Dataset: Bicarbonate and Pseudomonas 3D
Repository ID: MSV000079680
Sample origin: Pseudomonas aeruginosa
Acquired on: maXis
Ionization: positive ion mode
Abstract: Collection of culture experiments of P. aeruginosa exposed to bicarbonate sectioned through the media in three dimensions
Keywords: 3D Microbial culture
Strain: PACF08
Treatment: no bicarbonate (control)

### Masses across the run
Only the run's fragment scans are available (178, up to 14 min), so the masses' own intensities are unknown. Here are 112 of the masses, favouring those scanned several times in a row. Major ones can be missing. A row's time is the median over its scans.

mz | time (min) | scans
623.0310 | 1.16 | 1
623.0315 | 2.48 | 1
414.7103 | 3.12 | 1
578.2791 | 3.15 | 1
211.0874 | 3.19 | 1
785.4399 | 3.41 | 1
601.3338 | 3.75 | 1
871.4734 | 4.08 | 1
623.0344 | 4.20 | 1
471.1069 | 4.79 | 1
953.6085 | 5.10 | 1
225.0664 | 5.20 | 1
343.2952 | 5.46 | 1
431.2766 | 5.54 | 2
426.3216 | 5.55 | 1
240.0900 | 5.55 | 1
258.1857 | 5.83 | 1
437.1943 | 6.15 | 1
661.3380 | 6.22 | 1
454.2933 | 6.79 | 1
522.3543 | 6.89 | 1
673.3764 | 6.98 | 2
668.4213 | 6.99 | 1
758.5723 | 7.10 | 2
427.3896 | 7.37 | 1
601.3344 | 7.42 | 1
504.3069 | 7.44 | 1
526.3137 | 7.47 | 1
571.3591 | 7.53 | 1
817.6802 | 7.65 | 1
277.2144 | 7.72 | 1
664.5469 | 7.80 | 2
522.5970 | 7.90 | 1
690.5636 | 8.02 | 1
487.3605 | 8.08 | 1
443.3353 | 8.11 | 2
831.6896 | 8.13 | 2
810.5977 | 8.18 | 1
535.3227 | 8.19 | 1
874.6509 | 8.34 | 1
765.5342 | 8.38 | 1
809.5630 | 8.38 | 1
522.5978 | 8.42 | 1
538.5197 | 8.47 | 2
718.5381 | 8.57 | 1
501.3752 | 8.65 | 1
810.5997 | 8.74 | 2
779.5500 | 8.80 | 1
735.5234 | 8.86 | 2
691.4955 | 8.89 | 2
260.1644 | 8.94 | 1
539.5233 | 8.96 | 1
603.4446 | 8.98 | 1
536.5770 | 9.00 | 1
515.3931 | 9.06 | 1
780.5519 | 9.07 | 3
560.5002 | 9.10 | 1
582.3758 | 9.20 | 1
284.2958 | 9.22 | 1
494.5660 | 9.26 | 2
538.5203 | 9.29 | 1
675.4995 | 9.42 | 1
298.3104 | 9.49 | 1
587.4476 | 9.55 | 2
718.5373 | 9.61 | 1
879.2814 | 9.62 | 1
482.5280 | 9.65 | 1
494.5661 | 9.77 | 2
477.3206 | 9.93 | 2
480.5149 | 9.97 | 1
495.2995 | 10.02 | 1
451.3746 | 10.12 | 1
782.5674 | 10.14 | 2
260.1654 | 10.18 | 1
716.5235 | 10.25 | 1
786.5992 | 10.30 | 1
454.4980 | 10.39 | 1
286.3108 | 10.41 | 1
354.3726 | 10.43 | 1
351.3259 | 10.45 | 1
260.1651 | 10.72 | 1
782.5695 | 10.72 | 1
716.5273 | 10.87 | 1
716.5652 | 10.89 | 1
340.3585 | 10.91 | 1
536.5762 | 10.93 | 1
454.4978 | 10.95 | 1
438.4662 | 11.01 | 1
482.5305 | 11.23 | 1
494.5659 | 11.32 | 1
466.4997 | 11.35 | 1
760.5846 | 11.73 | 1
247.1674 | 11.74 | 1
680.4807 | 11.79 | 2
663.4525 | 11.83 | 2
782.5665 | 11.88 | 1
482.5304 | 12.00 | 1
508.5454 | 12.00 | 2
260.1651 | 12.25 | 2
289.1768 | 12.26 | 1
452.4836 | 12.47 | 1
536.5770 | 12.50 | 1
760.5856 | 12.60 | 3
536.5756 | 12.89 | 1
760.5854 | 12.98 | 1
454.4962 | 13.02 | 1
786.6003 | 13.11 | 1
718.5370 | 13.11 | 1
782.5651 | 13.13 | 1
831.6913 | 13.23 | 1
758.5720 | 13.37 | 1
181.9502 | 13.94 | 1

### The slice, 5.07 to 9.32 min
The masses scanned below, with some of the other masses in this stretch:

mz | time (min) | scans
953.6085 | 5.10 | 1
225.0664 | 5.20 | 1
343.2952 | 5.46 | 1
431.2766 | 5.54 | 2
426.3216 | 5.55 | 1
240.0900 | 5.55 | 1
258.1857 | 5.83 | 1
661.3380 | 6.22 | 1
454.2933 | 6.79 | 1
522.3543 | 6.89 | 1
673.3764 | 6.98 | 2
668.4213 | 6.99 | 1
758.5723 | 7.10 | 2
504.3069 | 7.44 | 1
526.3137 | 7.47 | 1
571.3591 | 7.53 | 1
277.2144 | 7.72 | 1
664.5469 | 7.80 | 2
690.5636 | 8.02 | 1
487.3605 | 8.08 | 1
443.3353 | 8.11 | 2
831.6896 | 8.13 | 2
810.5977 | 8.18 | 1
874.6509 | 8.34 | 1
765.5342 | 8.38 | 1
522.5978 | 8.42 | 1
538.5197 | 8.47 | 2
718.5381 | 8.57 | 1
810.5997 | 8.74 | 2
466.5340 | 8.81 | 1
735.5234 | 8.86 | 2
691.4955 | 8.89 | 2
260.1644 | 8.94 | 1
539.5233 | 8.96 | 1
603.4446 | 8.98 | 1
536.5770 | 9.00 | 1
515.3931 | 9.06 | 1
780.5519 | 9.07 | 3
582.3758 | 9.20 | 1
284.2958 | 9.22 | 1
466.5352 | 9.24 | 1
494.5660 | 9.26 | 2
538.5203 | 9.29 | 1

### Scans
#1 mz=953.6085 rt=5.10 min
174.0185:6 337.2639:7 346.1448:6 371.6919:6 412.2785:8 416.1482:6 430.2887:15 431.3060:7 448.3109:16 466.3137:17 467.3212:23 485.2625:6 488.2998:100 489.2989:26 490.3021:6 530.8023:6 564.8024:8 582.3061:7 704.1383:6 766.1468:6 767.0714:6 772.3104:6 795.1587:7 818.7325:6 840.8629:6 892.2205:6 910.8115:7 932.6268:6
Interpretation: Ion formula C52H86N2NaO12+; adduct and structure open.
Peaks:
337.2639 C23H33N2+

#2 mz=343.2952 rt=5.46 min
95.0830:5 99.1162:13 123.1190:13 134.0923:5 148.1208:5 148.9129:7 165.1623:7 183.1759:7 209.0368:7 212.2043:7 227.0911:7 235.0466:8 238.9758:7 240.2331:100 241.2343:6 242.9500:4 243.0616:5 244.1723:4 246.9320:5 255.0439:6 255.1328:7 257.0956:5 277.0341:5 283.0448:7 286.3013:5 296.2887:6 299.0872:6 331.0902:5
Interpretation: Ion formula C19H39N2O3+; adduct and structure open. Class: Carboxylic acids and derivatives.
Peaks:
99.1162 C7H15+
165.1623 C12H21+ (C7H18N2O3 lost)
240.2331 C15H30NO+ (C4H9NO2 lost)

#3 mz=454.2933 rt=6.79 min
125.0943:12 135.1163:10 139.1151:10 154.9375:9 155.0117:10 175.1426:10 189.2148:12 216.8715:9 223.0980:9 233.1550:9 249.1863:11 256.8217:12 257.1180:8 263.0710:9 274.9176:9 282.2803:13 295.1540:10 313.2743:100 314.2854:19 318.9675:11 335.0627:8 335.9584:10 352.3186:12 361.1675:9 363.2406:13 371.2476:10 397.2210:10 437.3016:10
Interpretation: Fragments are those of a lysophosphatidylethanolamine. Mass fits LPE 16:0, C21H44NO7P, as [M+H]+.
Peaks:
135.1163 C10H15+
154.9375 CO7P+
233.1550 C15H21O2+
249.1863 C16H25O2+
282.2803 C18H36NO+ (C3H9O6P lost)
313.2743 C19H37O3+ (C2H8NO4P lost)

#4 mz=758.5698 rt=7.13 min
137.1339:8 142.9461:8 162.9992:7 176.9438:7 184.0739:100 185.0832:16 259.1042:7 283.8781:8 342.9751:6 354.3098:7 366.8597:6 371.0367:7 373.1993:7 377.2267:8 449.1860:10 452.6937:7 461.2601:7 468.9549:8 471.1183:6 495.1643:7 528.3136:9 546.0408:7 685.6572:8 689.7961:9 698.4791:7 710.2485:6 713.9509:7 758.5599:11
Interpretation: PC 34:2, C42H80NO8P, [M+H]+; phosphatidylcholine by its class-specific fragments.
Peaks:
162.9992 CH8O7P+
184.0739 C5H15NO4P+
185.0832 C12H11NO+•
758.5599 C42H81NO8P+ precursor

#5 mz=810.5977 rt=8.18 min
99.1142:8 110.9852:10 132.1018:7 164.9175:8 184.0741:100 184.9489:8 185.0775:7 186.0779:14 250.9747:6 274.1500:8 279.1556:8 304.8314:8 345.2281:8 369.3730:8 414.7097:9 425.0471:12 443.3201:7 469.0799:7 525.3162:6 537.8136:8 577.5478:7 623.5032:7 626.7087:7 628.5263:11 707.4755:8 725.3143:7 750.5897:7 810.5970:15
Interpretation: Lipid: PC 38:4 (C46H84NO8P, [M+H]+).
Peaks:
110.9852 CH4O4P+
132.1018 C6H14NO2+
184.9489 C2H2O8P+
369.3730 C24H49O2+
810.5970 C46H85NO8P+ precursor

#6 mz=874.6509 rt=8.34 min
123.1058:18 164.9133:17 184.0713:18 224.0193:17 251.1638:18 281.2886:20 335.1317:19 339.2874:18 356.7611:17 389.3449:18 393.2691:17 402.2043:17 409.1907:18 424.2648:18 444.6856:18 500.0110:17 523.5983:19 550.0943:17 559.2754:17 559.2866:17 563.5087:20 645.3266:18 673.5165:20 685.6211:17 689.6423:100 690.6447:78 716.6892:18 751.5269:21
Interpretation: [M+H]+ of PS 42:1, C48H92NO10P (rule-based lipid annotation).
Peaks:
224.0193 C9H6NO6+
251.1638 C15H23O3+
339.2874 C21H39O3+
409.1907 C25H30O3P+
424.2648 C30H34NO+
673.5165 C38H74O7P+
689.6423 C45H85O4+ (C3H8NO6P lost)
716.6892 C47H90NO3+ (CH3O7P lost)

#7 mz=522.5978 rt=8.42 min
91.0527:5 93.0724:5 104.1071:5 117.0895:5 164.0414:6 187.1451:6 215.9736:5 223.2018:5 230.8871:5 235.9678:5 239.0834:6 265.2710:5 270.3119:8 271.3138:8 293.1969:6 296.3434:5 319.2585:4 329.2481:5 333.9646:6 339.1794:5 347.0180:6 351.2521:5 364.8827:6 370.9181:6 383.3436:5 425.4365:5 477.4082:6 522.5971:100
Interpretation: Ion formula probably C36H76N+.

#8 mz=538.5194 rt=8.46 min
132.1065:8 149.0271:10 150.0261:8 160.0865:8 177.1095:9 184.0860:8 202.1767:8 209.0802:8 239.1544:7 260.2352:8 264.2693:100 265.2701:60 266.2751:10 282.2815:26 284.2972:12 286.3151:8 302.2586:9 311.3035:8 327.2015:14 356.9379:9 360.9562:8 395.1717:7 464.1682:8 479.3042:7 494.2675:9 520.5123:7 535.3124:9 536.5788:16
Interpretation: Cer 18:1;O2/16:0, C34H67NO3, [M+H]+; ceramide by its class-specific fragments.
Peaks:
260.2352 C18H30N+
264.2693 C18H34N+

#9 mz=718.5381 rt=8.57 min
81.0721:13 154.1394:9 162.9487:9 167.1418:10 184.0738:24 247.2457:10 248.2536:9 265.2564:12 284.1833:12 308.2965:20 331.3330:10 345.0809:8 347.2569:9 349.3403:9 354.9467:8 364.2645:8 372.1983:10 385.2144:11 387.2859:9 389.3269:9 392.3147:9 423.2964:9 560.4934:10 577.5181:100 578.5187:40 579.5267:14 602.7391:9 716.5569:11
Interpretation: Ion formula C39H77NO8P+; adduct and structure open. Class: Glycerophospholipids.
Peaks:
167.1418 C11H19O+
184.0738 C5H15NO4P+
284.1833 C15H26NO4+
308.2965 C20H38NO+
331.3330 C24H43+
347.2569 C22H35O3+
364.2645 C25H34NO+
387.2859 C25H39O3+
389.3269 C22H45O5+
392.3147 C24H42NO3+
577.5181 C37H69O4+ (C2H8NO4P lost)

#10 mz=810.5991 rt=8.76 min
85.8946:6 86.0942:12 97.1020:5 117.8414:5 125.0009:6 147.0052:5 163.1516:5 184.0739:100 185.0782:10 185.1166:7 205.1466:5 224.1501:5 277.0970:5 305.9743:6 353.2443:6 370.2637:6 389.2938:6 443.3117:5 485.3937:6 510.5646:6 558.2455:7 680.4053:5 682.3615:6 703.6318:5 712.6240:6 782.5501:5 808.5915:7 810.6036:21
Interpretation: Probably PC 38:4, C46H84NO8P, as [M+H]+.
Peaks:
97.1020 C7H13+
147.0052 CH8O6P+
184.0739 C5H15NO4P+
185.1166 C10H17O3+
224.1501 C9H22NO5+
277.0970 C15H18O3P+
712.6240 C46H82NO4+ (H3PO4 lost)
810.6036 C46H85NO8P+ precursor

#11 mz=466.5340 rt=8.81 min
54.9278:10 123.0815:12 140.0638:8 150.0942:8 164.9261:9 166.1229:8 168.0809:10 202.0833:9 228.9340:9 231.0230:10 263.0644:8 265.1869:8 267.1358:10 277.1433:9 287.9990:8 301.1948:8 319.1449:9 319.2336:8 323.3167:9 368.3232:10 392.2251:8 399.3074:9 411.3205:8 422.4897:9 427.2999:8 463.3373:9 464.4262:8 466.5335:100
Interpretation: Ion formula probably C32H68N+.

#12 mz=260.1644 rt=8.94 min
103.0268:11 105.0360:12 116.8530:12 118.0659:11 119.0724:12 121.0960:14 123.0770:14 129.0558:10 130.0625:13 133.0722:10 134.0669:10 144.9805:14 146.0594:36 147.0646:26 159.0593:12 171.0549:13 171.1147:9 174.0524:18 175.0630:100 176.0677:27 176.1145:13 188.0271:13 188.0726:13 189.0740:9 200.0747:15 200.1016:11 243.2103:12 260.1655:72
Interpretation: Likely formula C16H21NO2 ([M+H]+, ion C16H22NO2+). Much of the strong signal is not assigned to this ion.

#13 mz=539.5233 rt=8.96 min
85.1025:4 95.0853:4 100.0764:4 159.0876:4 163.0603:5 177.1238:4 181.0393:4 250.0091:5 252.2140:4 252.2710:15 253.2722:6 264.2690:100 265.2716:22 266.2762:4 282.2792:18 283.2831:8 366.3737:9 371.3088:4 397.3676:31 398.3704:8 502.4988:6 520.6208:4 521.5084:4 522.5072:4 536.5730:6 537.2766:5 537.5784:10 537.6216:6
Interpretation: Probably Cer 34:1;O2, C34H67NO3, as [M+H]+. The selected precursor is its M+1 isotope peak.

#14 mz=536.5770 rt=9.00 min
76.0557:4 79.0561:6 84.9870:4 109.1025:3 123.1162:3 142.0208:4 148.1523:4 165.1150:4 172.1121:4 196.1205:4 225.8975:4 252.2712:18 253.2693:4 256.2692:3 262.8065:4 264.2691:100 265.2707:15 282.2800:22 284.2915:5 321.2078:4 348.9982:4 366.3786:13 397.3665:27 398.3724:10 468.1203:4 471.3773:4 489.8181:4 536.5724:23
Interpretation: Ion formula probably C36H74NO+.
Peaks:
264.2691 C18H34N+
282.2800 C18H36NO+
536.5724 C36H74NO+ precursor

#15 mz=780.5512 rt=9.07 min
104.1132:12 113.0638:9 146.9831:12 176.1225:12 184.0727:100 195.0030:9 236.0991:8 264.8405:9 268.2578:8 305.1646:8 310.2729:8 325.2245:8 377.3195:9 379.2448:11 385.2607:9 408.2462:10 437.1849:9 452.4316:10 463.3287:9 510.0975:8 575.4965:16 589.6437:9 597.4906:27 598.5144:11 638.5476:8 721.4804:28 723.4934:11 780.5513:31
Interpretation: Ion formula probably C44H79NO8P+.
Peaks:
146.9831 C4H4O4P+
184.0727 C5H15NO4P+
310.2729 C19H36NO2+
379.2448 C22H35O5+
721.4804 C41H70O8P+ (C3H9N lost)
723.4934 C41H72O8P+ (C3H7N lost)
780.5513 C44H79NO8P+ precursor

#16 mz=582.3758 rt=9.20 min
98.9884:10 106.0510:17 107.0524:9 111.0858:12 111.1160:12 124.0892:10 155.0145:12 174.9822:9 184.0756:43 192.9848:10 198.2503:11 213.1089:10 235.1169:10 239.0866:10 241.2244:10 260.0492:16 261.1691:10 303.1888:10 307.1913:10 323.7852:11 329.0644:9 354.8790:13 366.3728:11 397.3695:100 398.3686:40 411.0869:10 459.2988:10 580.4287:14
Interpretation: Tentatively the lipid LPS 22:0 (C28H56NO9P, [M+H]+).
Peaks:
111.1160 C8H15+
184.0756 C12H10NO+
235.1169 C10H19O6+
261.1691 C13H25O5+
307.1913 C18H27O4+
366.3728 C24H48NO+
397.3695 C25H49O3+ (C3H8NO6P lost)

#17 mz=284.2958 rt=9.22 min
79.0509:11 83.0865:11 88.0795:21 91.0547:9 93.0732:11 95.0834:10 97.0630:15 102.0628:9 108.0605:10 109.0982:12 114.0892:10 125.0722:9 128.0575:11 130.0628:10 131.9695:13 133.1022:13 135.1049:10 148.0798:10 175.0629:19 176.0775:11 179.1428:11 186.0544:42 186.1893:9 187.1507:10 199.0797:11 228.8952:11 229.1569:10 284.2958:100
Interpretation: Ion formula probably C18H38NO+. A better scan would help confirm this. Much of the strong signal is not assigned to this ion.

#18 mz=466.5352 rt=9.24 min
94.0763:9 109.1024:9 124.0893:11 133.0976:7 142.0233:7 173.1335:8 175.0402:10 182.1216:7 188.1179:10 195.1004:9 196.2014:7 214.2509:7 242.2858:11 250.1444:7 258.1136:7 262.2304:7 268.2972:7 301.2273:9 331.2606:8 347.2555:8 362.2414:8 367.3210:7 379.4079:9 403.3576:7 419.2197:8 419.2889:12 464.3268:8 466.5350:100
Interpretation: Ion formula probably C32H68N+.

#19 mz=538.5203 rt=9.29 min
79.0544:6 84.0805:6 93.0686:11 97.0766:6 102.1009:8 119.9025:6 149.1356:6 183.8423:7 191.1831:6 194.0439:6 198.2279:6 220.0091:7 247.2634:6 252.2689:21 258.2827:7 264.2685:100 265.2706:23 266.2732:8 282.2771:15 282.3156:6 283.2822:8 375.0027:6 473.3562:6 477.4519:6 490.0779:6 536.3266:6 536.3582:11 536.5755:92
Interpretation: Level 3: Cer 18:1;O2/16:0 | C34H67NO3 | [M+H]+.
Peaks:
79.0544 C6H7+
84.0805 C5H10N+
93.0686 C7H9+
252.2689 C17H34N+
264.2685 C18H34N+
282.2771 C18H36NO+
282.3156 C19H40N+

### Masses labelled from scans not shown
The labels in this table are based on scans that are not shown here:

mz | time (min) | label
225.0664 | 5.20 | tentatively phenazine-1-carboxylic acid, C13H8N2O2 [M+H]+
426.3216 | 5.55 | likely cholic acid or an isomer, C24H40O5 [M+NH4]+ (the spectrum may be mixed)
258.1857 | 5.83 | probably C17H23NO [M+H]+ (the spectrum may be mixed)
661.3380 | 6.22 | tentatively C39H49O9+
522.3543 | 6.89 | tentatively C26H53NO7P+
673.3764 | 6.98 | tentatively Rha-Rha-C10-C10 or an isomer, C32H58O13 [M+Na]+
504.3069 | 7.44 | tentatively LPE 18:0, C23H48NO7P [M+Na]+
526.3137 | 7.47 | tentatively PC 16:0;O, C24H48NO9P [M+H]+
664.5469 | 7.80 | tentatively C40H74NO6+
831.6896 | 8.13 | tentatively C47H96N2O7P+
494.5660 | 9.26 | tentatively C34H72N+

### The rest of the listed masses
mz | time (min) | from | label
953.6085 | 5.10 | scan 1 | C52H86N2NaO12+
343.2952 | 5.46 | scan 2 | C19H39N2O3+
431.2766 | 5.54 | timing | probably [M+Na]+ of the molecule that gives 426.3216 (likely cholic acid or an isomer)
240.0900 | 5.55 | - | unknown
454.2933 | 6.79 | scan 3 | LPE 16:0, C21H44NO7P [M+H]+
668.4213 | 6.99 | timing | probably [M+NH4]+ of the molecule that gives 673.3764 (tentatively Rha-Rha-C10-C10 or an isomer)
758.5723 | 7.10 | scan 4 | PC 34:2, C42H80NO8P [M+H]+
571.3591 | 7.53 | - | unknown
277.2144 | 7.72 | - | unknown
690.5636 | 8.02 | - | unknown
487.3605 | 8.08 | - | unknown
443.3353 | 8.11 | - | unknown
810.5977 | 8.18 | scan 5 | PC 38:4, C46H84NO8P [M+H]+
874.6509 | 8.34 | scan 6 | PS 42:1, C48H92NO10P [M+H]+
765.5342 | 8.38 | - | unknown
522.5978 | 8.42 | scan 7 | tentatively C36H76N+
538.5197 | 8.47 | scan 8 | Cer 18:1;O2/16:0, C34H67NO3 [M+H]+
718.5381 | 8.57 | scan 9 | C39H77NO8P+
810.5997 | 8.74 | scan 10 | likely PC 38:4, C46H84NO8P [M+H]+
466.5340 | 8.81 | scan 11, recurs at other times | tentatively C32H68N+ (perhaps background, or a peak's tail)
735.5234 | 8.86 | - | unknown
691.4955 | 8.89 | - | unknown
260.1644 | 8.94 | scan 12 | probably C16H21NO2 [M+H]+ (the spectrum may be mixed)
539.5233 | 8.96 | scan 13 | perhaps an isotope peak of C34H68NO3+
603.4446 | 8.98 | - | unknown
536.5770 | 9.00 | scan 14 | tentatively C36H74NO+
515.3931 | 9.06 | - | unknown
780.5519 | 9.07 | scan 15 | tentatively C44H79NO8P+
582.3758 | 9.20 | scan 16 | tentatively LPS 22:0, C28H56NO9P [M+H]+
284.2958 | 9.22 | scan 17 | tentatively C18H38NO+ (the spectrum may be mixed)
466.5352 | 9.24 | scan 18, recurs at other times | tentatively C32H68N+ (perhaps background, or a peak's tail)
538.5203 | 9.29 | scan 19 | Cer 18:1;O2/16:0, C34H67NO3 [M+H]+

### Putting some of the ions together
- At 5.55 min, 2 masses probably come from one molecule, likely cholic acid or an isomer (C24H40O5): 426.3216 [M+NH4]+ and 431.2766 [M+Na]+.
- At 6.98 min, 2 masses probably come from one molecule, tentatively Rha-Rha-C10-C10 or an isomer (C32H58O13): 673.3764 [M+Na]+ and 668.4213 [M+NH4]+.